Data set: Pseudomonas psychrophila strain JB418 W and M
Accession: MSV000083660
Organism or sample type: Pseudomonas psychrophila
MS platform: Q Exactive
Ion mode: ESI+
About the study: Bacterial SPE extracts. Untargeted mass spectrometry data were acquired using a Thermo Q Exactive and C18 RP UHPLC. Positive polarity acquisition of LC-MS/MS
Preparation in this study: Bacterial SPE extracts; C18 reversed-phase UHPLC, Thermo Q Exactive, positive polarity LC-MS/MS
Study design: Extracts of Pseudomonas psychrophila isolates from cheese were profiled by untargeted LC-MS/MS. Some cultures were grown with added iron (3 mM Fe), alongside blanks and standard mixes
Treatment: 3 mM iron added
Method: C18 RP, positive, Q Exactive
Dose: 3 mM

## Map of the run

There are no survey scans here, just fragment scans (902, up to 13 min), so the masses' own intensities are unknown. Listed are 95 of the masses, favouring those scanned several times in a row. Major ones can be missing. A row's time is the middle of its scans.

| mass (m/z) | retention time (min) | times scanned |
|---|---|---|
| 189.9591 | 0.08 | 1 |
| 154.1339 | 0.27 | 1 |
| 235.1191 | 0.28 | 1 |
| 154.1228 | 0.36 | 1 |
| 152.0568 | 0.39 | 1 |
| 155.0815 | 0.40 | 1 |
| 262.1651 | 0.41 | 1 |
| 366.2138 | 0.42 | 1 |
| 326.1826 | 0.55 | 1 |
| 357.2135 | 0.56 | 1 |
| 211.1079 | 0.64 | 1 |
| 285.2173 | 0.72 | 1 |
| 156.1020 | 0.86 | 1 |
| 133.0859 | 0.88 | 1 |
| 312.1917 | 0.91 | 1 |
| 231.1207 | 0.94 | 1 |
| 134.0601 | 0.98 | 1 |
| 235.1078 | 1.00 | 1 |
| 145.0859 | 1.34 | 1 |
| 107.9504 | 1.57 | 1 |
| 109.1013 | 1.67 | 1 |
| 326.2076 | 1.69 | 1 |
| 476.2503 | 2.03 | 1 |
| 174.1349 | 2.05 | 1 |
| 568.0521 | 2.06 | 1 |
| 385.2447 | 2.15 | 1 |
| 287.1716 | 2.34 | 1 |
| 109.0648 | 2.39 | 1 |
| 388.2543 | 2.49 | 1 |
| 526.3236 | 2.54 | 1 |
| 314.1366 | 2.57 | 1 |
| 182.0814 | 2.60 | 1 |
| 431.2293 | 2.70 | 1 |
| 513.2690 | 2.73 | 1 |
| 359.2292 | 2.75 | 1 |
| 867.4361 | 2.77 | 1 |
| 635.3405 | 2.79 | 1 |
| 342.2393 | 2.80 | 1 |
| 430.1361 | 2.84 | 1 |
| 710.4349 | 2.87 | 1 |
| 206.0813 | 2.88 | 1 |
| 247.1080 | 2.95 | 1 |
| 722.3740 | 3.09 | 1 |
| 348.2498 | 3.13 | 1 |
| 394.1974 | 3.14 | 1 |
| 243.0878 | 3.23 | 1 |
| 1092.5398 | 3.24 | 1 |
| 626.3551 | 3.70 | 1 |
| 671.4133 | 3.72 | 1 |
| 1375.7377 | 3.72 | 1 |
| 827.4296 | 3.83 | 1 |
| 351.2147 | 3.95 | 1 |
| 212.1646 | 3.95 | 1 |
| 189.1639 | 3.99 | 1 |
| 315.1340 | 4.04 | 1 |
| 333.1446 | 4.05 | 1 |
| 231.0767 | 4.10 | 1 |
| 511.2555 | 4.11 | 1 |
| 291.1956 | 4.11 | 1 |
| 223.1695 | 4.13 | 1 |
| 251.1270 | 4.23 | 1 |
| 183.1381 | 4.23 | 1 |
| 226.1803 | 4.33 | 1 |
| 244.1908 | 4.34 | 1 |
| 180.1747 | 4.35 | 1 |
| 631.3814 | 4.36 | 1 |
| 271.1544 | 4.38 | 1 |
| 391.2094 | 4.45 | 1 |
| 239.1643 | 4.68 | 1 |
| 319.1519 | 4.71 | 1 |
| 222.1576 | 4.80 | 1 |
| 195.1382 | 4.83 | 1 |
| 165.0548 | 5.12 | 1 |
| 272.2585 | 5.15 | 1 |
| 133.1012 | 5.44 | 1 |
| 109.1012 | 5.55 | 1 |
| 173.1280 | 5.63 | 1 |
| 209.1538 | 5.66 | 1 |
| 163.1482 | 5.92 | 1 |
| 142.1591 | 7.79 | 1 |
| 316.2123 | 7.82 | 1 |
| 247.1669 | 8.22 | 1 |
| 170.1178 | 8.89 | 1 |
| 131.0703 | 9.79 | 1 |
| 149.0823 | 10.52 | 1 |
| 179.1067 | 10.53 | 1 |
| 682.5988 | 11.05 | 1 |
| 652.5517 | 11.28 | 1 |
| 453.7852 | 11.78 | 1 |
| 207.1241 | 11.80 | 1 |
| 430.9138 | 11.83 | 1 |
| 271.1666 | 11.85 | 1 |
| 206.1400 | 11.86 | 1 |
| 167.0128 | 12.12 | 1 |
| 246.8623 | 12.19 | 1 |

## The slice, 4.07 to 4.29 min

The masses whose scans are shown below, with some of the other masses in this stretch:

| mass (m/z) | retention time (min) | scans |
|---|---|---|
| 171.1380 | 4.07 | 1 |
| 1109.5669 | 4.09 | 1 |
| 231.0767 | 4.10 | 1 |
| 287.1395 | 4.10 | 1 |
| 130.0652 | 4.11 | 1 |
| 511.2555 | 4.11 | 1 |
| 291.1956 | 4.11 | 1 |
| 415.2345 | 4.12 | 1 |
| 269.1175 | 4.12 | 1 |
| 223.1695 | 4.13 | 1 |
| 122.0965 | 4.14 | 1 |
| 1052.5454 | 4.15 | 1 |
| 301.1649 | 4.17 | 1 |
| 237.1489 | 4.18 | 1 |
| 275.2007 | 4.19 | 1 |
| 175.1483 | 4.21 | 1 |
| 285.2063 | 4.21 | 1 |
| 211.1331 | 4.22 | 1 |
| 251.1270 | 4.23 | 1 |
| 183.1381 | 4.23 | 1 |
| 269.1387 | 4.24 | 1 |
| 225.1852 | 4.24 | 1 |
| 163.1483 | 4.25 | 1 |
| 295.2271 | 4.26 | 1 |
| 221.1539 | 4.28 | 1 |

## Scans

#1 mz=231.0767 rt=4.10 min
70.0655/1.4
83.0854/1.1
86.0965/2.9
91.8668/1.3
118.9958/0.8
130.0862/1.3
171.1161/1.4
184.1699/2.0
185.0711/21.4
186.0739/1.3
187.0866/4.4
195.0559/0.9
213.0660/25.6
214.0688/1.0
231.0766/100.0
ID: The ion is C12H11N2O3+.
Assigned peaks:
- 185.0711: C11H9N2O+
- 187.0866: C11H11N2O+
- 213.0660: C12H9N2O2+
- 231.0766: C12H11N2O3+ precursor

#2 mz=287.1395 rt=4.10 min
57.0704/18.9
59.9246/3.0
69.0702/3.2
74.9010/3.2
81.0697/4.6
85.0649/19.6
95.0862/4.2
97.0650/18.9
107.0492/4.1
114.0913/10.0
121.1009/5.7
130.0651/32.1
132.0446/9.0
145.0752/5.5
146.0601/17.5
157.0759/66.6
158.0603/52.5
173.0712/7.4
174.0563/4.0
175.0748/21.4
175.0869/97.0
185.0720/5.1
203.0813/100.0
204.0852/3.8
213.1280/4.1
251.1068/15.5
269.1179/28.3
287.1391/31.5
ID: Tentative composition C16H19N2O3+.
Assigned peaks:
- 57.0704: C4H9+
- 81.0697: C6H9+
- 85.0649: C5H9O+
- 95.0862: C7H11+
- 97.0650: C6H9O+
- 107.0492: C7H7O+
- 114.0913: C6H12NO+
- 121.1009: C9H13+
- 130.0651: C9H8N+
- 132.0446: C8H6NO+
- 145.0752: C9H9N2+
- 146.0601: C9H8NO+
- 157.0759: C10H9N2+
- 158.0603: C10H8NO+
- 173.0712: C10H9N2O+
- 175.0748: C11H11O2+
- 175.0869: C10H11N2O+
- 185.0720: C11H9N2O+
- 203.0813: C11H11N2O2+
- 213.1280: C15H17O+
- 287.1391: C16H19N2O3+ precursor

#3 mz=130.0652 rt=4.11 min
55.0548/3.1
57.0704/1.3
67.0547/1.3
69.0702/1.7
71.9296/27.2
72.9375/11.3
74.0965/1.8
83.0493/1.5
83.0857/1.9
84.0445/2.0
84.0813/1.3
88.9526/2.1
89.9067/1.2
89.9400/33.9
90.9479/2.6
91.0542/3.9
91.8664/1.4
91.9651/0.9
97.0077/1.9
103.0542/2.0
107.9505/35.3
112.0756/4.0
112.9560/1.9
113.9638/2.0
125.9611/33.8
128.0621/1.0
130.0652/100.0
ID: Tentative composition C9H8N+. Much of the strong signal is not assigned to this ion.

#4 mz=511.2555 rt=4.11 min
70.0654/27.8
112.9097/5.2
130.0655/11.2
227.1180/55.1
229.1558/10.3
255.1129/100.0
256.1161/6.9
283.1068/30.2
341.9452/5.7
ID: C27H35N4O6+; most likely C27H34N4O6 as [M+H]+. No structure assigned.
Assigned peaks:
- 70.0654: C4H8N+
- 130.0655: C9H8N+
- 227.1180: C14H15N2O+
- 255.1129: C15H15N2O2+

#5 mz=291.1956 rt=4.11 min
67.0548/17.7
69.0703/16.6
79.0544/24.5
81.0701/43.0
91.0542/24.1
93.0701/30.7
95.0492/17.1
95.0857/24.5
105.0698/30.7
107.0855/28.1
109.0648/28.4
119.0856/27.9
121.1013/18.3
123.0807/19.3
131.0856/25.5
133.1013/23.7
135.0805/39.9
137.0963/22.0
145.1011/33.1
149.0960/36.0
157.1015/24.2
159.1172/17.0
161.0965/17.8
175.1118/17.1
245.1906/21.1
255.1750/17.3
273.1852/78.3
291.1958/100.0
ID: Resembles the [M+H-2H2O]+ spectrum of FA 18:2;O3 (m/z 293.2111); the precursor differs by -H2. (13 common, 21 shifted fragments) That gives C18H27O3+. Treat the relationship as a lead only.
Assigned peaks:
- 67.0548: C5H7+
- 69.0703: C5H9+
- 79.0544: C6H7+
- 81.0701: C6H9+
- 91.0542: C7H7+
- 93.0701: C7H9+
- 95.0492: C6H7O+
- 95.0857: C7H11+
- 105.0698: C8H9+
- 107.0855: C8H11+
- 109.0648: C7H9O+
- 119.0856: C9H11+
- 121.1013: C9H13+
- 123.0807: C8H11O+
- 131.0856: C10H11+
- 133.1013: C10H13+
- 135.0805: C9H11O+
- 137.0963: C9H13O+
- 145.1011: C11H13+
- 149.0960: C10H13O+
- 157.1015: C12H13+
- 159.1172: C12H15+
- 161.0965: C11H13O+
- 245.1906: C17H25O+
- 255.1750: C18H23O+
- 273.1852: C18H25O2+
- 291.1958: C18H27O3+ precursor

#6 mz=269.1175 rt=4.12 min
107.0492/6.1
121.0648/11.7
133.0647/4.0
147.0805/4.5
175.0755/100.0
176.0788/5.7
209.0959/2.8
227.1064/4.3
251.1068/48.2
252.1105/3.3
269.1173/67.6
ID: The ion is C17H17O3+.
Assigned peaks:
- 107.0492: C7H7O+
- 121.0648: C8H9O+
- 147.0805: C10H11O+
- 175.0755: C11H11O2+
- 227.1064: C15H15O2+
- 251.1068: C17H15O2+
- 269.1173: C17H17O3+ precursor

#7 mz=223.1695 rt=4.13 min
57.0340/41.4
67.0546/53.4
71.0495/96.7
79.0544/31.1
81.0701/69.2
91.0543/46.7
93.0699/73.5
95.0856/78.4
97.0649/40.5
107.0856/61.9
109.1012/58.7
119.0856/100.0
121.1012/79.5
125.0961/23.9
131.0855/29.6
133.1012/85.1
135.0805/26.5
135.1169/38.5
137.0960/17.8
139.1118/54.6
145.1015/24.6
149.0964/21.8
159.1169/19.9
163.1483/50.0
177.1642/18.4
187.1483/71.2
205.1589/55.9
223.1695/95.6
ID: The ion is C14H23O2+.
Assigned peaks:
- 57.0340: C3H5O+
- 67.0546: C5H7+
- 71.0495: C4H7O+
- 79.0544: C6H7+
- 81.0701: C6H9+
- 91.0543: C7H7+
- 93.0699: C7H9+
- 95.0856: C7H11+
- 97.0649: C6H9O+
- 107.0856: C8H11+
- 109.1012: C8H13+
- 119.0856: C9H11+
- 121.1012: C9H13+
- 125.0961: C8H13O+
- 133.1012: C10H13+
- 135.0805: C9H11O+
- 135.1169: C10H15+
- 137.0960: C9H13O+
- 139.1118: C9H15O+
- 145.1015: C11H13+
- 149.0964: C10H13O+
- 159.1169: C12H15+
- 163.1483: C12H19+
- 177.1642: C13H21+
- 187.1483: C14H19+
- 205.1589: C14H21O+
- 223.1695: C14H23O2+ precursor

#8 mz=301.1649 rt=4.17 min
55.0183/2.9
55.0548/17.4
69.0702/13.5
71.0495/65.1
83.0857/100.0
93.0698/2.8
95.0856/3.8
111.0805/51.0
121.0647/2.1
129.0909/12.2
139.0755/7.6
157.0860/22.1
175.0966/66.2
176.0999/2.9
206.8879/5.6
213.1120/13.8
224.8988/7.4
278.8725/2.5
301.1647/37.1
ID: Tentative composition C15H25O6+.
Assigned peaks:
- 55.0548: C4H7+
- 69.0702: C5H9+
- 71.0495: C4H7O+
- 83.0857: C6H11+
- 111.0805: C7H11O+
- 129.0909: C7H13O2+
- 139.0755: C8H11O2+
- 157.0860: C8H13O3+
- 175.0966: C8H15O4+
- 213.1120: C11H17O4+
- 301.1647: C15H25O6+ precursor

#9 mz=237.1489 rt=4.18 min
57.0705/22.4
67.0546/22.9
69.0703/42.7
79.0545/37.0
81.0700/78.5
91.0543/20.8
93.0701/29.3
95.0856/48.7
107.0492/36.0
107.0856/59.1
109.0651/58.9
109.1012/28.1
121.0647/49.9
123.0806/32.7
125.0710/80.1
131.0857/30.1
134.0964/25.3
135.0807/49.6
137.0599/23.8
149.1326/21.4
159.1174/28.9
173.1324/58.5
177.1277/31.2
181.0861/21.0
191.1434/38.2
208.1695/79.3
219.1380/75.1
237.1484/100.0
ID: C14H21O3+; most likely C14H20O3 as [M+H]+. No structure assigned.
Assigned peaks:
- 57.0705: C4H9+
- 67.0546: C5H7+
- 69.0703: C5H9+
- 79.0545: C6H7+
- 81.0700: C6H9+
- 91.0543: C7H7+
- 93.0701: C7H9+
- 95.0856: C7H11+
- 107.0492: C7H7O+
- 107.0856: C8H11+
- 109.0651: C7H9O+
- 109.1012: C8H13+
- 121.0647: C8H9O+
- 123.0806: C8H11O+
- 131.0857: C10H11+
- 135.0807: C9H11O+
- 137.0599: C8H9O2+
- 149.1326: C11H17+
- 159.1174: C12H15+
- 173.1324: C13H17+
- 177.1277: C12H17O+
- 181.0861: C10H13O3+
- 191.1434: C13H19O+
- 219.1380: C14H19O2+
- 237.1484: C14H21O3+ precursor

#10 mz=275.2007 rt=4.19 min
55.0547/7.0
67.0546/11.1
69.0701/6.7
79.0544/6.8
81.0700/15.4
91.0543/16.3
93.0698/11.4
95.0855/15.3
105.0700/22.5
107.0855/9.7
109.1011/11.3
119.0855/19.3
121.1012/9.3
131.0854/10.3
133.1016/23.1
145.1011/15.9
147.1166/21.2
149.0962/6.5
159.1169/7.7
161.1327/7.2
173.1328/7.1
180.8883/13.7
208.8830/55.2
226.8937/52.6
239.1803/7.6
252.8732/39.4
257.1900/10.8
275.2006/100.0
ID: The ion is C18H27O2+.
Assigned peaks:
- 55.0547: C4H7+
- 67.0546: C5H7+
- 69.0701: C5H9+
- 79.0544: C6H7+
- 81.0700: C6H9+
- 91.0543: C7H7+
- 93.0698: C7H9+
- 95.0855: C7H11+
- 105.0700: C8H9+
- 107.0855: C8H11+
- 109.1011: C8H13+
- 119.0855: C9H11+
- 121.1012: C9H13+
- 131.0854: C10H11+
- 133.1016: C10H13+
- 145.1011: C11H13+
- 147.1166: C11H15+
- 149.0962: C10H13O+
- 159.1169: C12H15+
- 161.1327: C12H17+
- 173.1328: C13H17+
- 239.1803: C18H23+
- 257.1900: C18H25O+
- 275.2006: C18H27O2+ precursor

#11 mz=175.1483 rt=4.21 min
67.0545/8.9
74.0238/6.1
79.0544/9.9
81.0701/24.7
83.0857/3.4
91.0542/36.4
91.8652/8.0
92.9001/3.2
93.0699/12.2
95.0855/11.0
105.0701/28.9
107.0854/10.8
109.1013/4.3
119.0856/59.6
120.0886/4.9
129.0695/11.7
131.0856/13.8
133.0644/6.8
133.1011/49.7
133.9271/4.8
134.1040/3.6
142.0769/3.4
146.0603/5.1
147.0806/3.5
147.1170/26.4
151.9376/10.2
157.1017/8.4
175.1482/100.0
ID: The ion is C13H19+.
Assigned peaks:
- 67.0545: C5H7+
- 79.0544: C6H7+
- 81.0701: C6H9+
- 83.0857: C6H11+
- 91.0542: C7H7+
- 93.0699: C7H9+
- 95.0855: C7H11+
- 105.0701: C8H9+
- 107.0854: C8H11+
- 109.1013: C8H13+
- 119.0856: C9H11+
- 131.0856: C10H11+
- 133.1011: C10H13+
- 147.1170: C11H15+
- 175.1482: C13H19+ precursor

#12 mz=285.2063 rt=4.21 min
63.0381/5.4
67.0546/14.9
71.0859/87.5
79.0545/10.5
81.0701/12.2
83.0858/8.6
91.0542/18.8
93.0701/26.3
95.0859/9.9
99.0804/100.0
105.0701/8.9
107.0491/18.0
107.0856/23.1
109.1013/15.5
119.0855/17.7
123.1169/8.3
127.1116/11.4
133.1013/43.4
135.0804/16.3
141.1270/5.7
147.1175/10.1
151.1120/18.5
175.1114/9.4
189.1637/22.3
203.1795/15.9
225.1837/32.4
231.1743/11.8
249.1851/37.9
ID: The ion is C16H29O4+.
Assigned peaks:
- 67.0546: C5H7+
- 71.0859: C5H11+
- 79.0545: C6H7+
- 81.0701: C6H9+
- 83.0858: C6H11+
- 91.0542: C7H7+
- 93.0701: C7H9+
- 95.0859: C7H11+
- 99.0804: C6H11O+
- 105.0701: C8H9+
- 107.0491: C7H7O+
- 107.0856: C8H11+
- 109.1013: C8H13+
- 119.0855: C9H11+
- 123.1169: C9H15+
- 127.1116: C8H15O+
- 133.1013: C10H13+
- 135.0804: C9H11O+
- 141.1270: C9H17O+
- 147.1175: C11H15+
- 151.1120: C10H15O+
- 189.1637: C14H21+
- 203.1795: C15H23+
- 231.1743: C16H23O+
- 249.1851: C16H25O2+

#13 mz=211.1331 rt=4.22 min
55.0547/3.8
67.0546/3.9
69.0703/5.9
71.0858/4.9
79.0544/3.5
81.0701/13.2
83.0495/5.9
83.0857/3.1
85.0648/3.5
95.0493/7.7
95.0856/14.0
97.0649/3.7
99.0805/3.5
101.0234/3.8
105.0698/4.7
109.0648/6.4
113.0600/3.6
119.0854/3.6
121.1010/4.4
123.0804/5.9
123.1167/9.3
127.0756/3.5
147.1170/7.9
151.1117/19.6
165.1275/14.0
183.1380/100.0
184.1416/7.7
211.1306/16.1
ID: The ion is C12H19O3+.
Assigned peaks:
- 69.0703: C5H9+
- 71.0858: C5H11+
- 81.0701: C6H9+
- 83.0495: C5H7O+
- 95.0493: C6H7O+
- 95.0856: C7H11+
- 105.0698: C8H9+
- 109.0648: C7H9O+
- 121.1010: C9H13+
- 123.0804: C8H11O+
- 123.1167: C9H15+
- 147.1170: C11H15+
- 151.1117: C10H15O+
- 165.1275: C11H17O+
- 183.1380: C11H19O2+
- 211.1306: C12H19O3+ precursor

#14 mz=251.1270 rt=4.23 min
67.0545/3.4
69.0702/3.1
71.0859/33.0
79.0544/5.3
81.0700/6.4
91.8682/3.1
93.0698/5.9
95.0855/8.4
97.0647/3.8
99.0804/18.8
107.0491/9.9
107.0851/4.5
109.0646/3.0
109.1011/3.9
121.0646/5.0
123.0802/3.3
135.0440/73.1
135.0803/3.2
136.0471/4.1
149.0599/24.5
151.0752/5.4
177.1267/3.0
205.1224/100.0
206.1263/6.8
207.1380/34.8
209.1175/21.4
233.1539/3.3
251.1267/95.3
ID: C14H19O4+; most likely C14H18O4 as [M+H]+. No structure assigned.
Assigned peaks:
- 71.0859: C5H11+
- 79.0544: C6H7+
- 81.0700: C6H9+
- 93.0698: C7H9+
- 95.0855: C7H11+
- 99.0804: C6H11O+
- 107.0491: C7H7O+
- 107.0851: C8H11+
- 121.0646: C8H9O+
- 135.0440: C8H7O2+
- 149.0599: C9H9O2+
- 151.0752: C9H11O2+
- 205.1224: C13H17O2+
- 207.1380: C13H19O2+
- 209.1175: C12H17O3+
- 251.1267: C14H19O4+ precursor

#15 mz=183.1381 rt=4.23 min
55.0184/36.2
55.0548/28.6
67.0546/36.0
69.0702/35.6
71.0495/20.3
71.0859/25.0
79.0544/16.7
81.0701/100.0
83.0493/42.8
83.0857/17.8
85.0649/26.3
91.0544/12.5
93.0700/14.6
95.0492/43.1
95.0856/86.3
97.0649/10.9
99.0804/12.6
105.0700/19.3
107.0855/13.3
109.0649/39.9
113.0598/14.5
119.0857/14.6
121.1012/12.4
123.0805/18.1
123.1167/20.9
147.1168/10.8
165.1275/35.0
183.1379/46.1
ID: The ion is C11H19O2+.
Assigned peaks:
- 55.0184: C3H3O+
- 55.0548: C4H7+
- 67.0546: C5H7+
- 69.0702: C5H9+
- 71.0495: C4H7O+
- 71.0859: C5H11+
- 79.0544: C6H7+
- 81.0701: C6H9+
- 83.0493: C5H7O+
- 83.0857: C6H11+
- 85.0649: C5H9O+
- 91.0544: C7H7+
- 93.0700: C7H9+
- 95.0492: C6H7O+
- 95.0856: C7H11+
- 97.0649: C6H9O+
- 99.0804: C6H11O+
- 105.0700: C8H9+
- 107.0855: C8H11+
- 109.0649: C7H9O+
- 113.0598: C6H9O2+
- 119.0857: C9H11+
- 121.1012: C9H13+
- 123.0805: C8H11O+
- 123.1167: C9H15+
- 147.1168: C11H15+
- 165.1275: C11H17O+
- 183.1379: C11H19O2+ precursor

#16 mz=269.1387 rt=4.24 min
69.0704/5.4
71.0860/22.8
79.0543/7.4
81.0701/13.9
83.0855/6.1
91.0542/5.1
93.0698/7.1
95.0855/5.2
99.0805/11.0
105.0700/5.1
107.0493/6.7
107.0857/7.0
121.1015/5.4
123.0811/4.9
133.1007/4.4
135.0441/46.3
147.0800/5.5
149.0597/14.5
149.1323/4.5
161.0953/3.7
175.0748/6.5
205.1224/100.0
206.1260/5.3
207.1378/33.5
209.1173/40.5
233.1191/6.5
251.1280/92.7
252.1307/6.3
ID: The ion is C14H21O5+.
Assigned peaks:
- 69.0704: C5H9+
- 71.0860: C5H11+
- 79.0543: C6H7+
- 81.0701: C6H9+
- 83.0855: C6H11+
- 91.0542: C7H7+
- 93.0698: C7H9+
- 95.0855: C7H11+
- 99.0805: C6H11O+
- 105.0700: C8H9+
- 107.0493: C7H7O+
- 107.0857: C8H11+
- 121.1015: C9H13+
- 123.0811: C8H11O+
- 133.1007: C10H13+
- 135.0441: C8H7O2+
- 147.0800: C10H11O+
- 149.0597: C9H9O2+
- 149.1323: C11H17+
- 175.0748: C11H11O2+
- 205.1224: C13H17O2+
- 207.1378: C13H19O2+
- 209.1173: C12H17O3+
- 251.1280: C14H19O4+

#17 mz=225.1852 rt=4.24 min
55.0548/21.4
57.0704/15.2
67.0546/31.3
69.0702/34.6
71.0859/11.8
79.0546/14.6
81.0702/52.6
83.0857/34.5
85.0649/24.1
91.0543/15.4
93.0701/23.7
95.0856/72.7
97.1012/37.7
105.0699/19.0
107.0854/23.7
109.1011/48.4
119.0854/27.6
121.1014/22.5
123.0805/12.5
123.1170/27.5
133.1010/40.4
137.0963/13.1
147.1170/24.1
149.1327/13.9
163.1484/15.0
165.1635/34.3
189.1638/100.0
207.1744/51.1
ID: The ion is C14H25O2+.
Assigned peaks:
- 55.0548: C4H7+
- 57.0704: C4H9+
- 67.0546: C5H7+
- 69.0702: C5H9+
- 71.0859: C5H11+
- 79.0546: C6H7+
- 81.0702: C6H9+
- 83.0857: C6H11+
- 85.0649: C5H9O+
- 91.0543: C7H7+
- 93.0701: C7H9+
- 95.0856: C7H11+
- 97.1012: C7H13+
- 105.0699: C8H9+
- 107.0854: C8H11+
- 109.1011: C8H13+
- 119.0854: C9H11+
- 121.1014: C9H13+
- 123.0805: C8H11O+
- 123.1170: C9H15+
- 137.0963: C9H13O+
- 147.1170: C11H15+
- 149.1327: C11H17+
- 163.1484: C12H19+
- 165.1635: C12H21+
- 189.1638: C14H21+
- 207.1744: C14H23O+

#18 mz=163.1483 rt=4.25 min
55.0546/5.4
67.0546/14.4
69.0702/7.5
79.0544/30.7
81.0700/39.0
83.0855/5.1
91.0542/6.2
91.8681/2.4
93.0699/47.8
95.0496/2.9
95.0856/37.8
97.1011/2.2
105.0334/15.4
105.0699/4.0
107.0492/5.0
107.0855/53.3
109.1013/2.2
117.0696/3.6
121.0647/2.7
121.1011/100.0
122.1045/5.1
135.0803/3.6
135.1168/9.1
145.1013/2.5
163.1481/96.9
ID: The ion is C12H19+.
Assigned peaks:
- 55.0546: C4H7+
- 67.0546: C5H7+
- 69.0702: C5H9+
- 79.0544: C6H7+
- 81.0700: C6H9+
- 83.0855: C6H11+
- 91.0542: C7H7+
- 93.0699: C7H9+
- 95.0856: C7H11+
- 105.0699: C8H9+
- 107.0855: C8H11+
- 121.1011: C9H13+
- 135.1168: C10H15+
- 163.1481: C12H19+ precursor

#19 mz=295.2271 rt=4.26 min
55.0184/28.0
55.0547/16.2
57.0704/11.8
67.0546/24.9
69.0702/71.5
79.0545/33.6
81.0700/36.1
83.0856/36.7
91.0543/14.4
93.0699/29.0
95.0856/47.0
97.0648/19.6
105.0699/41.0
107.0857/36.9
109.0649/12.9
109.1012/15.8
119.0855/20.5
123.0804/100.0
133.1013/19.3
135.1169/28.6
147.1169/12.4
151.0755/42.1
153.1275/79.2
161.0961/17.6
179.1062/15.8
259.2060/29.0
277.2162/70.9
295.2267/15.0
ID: Level 3: related to FA 18:2;O, with -H2 (-2.0157 Da). 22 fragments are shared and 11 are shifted. Ion C18H31O3+, neutral C18H30O3. The formula is firmer than the structure.
Assigned peaks:
- 55.0184: C3H3O+
- 55.0547: C4H7+
- 57.0704: C4H9+
- 67.0546: C5H7+
- 69.0702: C5H9+
- 79.0545: C6H7+
- 81.0700: C6H9+
- 83.0856: C6H11+
- 91.0543: C7H7+
- 93.0699: C7H9+
- 95.0856: C7H11+
- 97.0648: C6H9O+
- 105.0699: C8H9+
- 107.0857: C8H11+
- 109.0649: C7H9O+
- 109.1012: C8H13+
- 119.0855: C9H11+
- 123.0804: C8H11O+
- 133.1013: C10H13+
- 135.1169: C10H15+
- 147.1169: C11H15+
- 153.1275: C10H17O+
- 259.2060: C18H27O+
- 277.2162: C18H29O2+
- 295.2267: C18H31O3+ precursor

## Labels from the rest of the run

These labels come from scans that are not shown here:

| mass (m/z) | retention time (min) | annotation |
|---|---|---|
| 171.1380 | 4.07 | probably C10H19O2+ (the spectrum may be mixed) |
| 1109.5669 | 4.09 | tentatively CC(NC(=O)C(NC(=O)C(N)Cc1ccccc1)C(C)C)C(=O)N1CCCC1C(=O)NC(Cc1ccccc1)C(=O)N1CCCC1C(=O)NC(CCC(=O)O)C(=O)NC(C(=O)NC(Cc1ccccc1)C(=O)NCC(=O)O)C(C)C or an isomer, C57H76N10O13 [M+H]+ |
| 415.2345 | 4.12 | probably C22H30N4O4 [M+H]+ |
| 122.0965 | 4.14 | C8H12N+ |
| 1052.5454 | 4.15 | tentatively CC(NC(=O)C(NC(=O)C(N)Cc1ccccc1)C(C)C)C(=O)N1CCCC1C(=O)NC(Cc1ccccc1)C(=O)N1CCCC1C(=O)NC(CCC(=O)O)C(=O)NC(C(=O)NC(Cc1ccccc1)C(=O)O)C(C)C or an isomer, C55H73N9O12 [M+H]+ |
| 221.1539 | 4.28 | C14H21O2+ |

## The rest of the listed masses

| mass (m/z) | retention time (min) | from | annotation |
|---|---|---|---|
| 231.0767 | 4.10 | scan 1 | C12H11N2O3+ |
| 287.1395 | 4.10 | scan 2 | tentatively C16H19N2O3+ |
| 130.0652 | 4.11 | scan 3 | tentatively C9H8N+ (the spectrum may be mixed) |
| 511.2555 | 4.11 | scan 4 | probably C27H34N4O6 [M+H]+ |
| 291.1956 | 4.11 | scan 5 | C18H27O3+ |
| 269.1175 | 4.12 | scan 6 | C17H17O3+ |
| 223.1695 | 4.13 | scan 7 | C14H23O2+ |
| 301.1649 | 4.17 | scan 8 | tentatively C15H25O6+ |
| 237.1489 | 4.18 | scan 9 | probably C14H20O3 [M+H]+ |
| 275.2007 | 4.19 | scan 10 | C18H27O2+ |
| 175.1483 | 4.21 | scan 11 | C13H19+ |
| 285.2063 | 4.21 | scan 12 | C16H29O4+ |
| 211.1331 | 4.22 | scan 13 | C12H19O3+ |
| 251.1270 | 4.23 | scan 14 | probably C14H18O4 [M+H]+ |
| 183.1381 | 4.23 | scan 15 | C11H19O2+ |
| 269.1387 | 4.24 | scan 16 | C14H21O5+ |
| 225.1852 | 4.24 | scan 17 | C14H25O2+ |
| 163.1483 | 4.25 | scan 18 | C12H19+ |
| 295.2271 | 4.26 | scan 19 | C18H31O3+ |